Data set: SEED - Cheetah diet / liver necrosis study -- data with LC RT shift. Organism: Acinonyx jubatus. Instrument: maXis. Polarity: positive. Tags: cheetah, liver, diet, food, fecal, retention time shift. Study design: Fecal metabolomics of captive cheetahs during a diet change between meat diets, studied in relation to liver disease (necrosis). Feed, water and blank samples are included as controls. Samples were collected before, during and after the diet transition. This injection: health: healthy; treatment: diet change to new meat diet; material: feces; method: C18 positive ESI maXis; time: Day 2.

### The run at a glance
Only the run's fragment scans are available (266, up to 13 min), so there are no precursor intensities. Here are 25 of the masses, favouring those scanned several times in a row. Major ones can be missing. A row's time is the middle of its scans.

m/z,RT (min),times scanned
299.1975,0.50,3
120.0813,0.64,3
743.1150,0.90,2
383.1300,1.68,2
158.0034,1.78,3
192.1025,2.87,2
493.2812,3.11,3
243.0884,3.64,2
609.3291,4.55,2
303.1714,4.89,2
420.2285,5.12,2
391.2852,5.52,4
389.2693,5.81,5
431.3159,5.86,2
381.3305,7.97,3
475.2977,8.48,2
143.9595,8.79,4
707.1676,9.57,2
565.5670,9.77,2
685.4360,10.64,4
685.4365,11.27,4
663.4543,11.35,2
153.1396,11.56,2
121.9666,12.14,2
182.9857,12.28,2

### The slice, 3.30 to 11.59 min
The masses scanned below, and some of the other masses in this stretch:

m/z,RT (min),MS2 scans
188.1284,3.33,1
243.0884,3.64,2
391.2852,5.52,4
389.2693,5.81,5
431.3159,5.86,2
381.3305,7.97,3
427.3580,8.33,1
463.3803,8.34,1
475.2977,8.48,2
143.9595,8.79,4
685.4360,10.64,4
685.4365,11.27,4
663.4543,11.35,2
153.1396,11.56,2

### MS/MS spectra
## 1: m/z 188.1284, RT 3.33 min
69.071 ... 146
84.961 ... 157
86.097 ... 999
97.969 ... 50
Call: Likely formula C9H17NO3 ([M+H]+, ion C9H18NO3+). Estimated probability 0.91.
Peak assignments:
m/z 69.071 C5H9+ loss of C4H9NO3
m/z 86.097 C5H12N+ loss of C4H6O3
Structure candidates for C9H17NO3 [M+H]+, most likely first:
methyl (2S)-2-acetamido-4-methylpentanoate, COC(=O)C(CC(C)C)NC(C)=O: 0.20
methyl (2S,3S)-2-acetamido-3-methylpentanoate, CCC(C)C(NC(C)=O)C(=O)OC: 0.12
4-methyl-2-(propanoylamino)pentanoic acid, CCC(=O)NC(CC(C)C)C(=O)O: 0.03
methyl 2-acetamidohexanoate, CCCCC(NC(C)=O)C(=O)OC: 0.03
not listed: 0.62

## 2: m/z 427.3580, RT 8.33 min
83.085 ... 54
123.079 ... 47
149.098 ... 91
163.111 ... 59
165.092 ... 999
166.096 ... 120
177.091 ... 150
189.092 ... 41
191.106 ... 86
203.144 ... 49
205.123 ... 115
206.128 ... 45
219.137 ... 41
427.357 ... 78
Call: Composition C29H47O2+; not identified further. Estimated probability 0.94. Likely class: Prenol lipids.
Peak assignments:
m/z 83.085 C6H11+
m/z 149.098 C10H13O+
m/z 163.111 C11H15O+
m/z 165.092 C10H13O2+
m/z 177.091 C11H13O2+
m/z 189.092 C12H13O2+
m/z 203.144 C14H19O+
m/z 205.123 C13H17O2+
m/z 219.137 C14H19O2+
m/z 427.357 C29H47O2+ (precursor)
Structure candidates for C29H46O2 [M+H]+, most likely first:
CC(C)=CCCC(C)=CCCC(C)CCCC1(C)CCc2c(C)c(O)c(C)c(C)c2O1: 0.48
not listed: 0.52

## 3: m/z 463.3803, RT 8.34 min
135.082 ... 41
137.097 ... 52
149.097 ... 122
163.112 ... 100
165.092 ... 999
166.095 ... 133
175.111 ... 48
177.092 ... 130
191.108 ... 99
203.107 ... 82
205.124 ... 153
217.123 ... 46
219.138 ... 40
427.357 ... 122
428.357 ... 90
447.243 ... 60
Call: Likely formula C29H50O4 ([M+H]+, ion C29H51O4+). Estimated probability 0.96.
Peak assignments:
m/z 135.082 C9H11O+
m/z 137.097 C9H13O+
m/z 149.097 C10H13O+
m/z 163.112 C11H15O+
m/z 165.092 C10H13O2+
m/z 175.111 C12H15O+
m/z 177.092 C11H13O2+
m/z 191.108 C12H15O2+
m/z 203.107 C13H15O2+
m/z 205.124 C13H17O2+
m/z 217.123 C14H17O2+
m/z 219.138 C14H19O2+
m/z 427.357 C29H47O2+ loss of 2 H2O
Structure candidates for C29H50O4 [M+H]+, most likely first:
Cc1c(C)c2c(c(C)c1O)CCC(C)(CCCC(C)CCCC(C)(O)CCCC(C)(C)O)O2: 0.22
Cc1c(C)c2c(c(C)c1O)CCC(C)(CCCC(C)CC(O)CC(C)CCCC(C)(C)O)O2: 0.05
CC1=C(C)C(=O)C(CCC(C)(O)CCCC(C)CCCC(C)CCCC(C)CO)=C(C)C1=O: 0.04
not listed: 0.69

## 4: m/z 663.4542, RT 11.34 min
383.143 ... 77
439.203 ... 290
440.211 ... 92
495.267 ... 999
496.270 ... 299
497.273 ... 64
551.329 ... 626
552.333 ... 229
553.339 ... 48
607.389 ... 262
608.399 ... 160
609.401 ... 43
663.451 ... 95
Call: Putatively Tris(2,4-di-tert-butylphenyl)phosphate (C42H63O4P, [M+H]+): CC(C)(C)c1ccc(OP(=O)(Oc2ccc(C(C)(C)C)cc2C(C)(C)C)Oc2ccc(C(C)(C)C)cc2C(C)(C)C)c(C(C)(C)C)c1.
Peak assignments:
m/z 383.143 C22H24O4P+
m/z 439.203 C26H32O4P+
m/z 495.267 C30H40O4P+ loss of C12H24
m/z 551.329 C34H48O4P+ loss of C8H16
m/z 607.389 C38H56O4P+ loss of C4H8
m/z 663.451 C42H64O4P+ (precursor)

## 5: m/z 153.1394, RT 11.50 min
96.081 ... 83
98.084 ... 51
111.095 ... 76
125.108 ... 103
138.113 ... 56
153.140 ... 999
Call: Composition C9H17N2+; not identified further. Estimated probability 1.00. Likely class: Azepanes.
Peak assignments:
m/z 96.081 C6H10N+ loss of C3H7N
m/z 125.108 C7H13N2+ loss of C2H4
m/z 153.140 C9H17N2+ (precursor)

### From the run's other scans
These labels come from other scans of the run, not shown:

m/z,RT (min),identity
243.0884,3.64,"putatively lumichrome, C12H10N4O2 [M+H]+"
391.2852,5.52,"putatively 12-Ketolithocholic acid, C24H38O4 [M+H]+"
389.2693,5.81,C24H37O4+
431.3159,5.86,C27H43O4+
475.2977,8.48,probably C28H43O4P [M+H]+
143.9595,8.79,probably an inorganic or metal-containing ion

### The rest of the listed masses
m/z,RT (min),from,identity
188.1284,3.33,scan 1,probably C9H17NO3 [M+H]+
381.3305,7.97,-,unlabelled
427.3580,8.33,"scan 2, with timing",probably [M+H-2H2O]+ of the molecule that gives 463.3803 (C29H50O4)
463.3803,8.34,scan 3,probably C29H50O4 [M+H]+
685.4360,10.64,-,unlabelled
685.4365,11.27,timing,"probably [M+Na]+ of the molecule that gives 663.4543 (putatively Tris(2,4-di-tert-butylphenyl)phosphate), usually a lab contaminant"
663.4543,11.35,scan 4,"putatively Tris(2,4-di-tert-butylphenyl)phosphate, C42H63O4P [M+H]+, usually a lab contaminant"
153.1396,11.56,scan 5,C9H17N2+

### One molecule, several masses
- At 8.34 min, 2 masses probably come from one molecule, C29H50O4: 463.3803 [M+H]+ and 427.3580 [M+H-2H2O]+.
- At 11.35 min, 2 masses probably come from one molecule, putatively Tris(2,4-di-tert-butylphenyl)phosphate (C42H63O4P), usually a lab contaminant: 663.4543 [M+H]+ and 685.4365 [M+Na]+.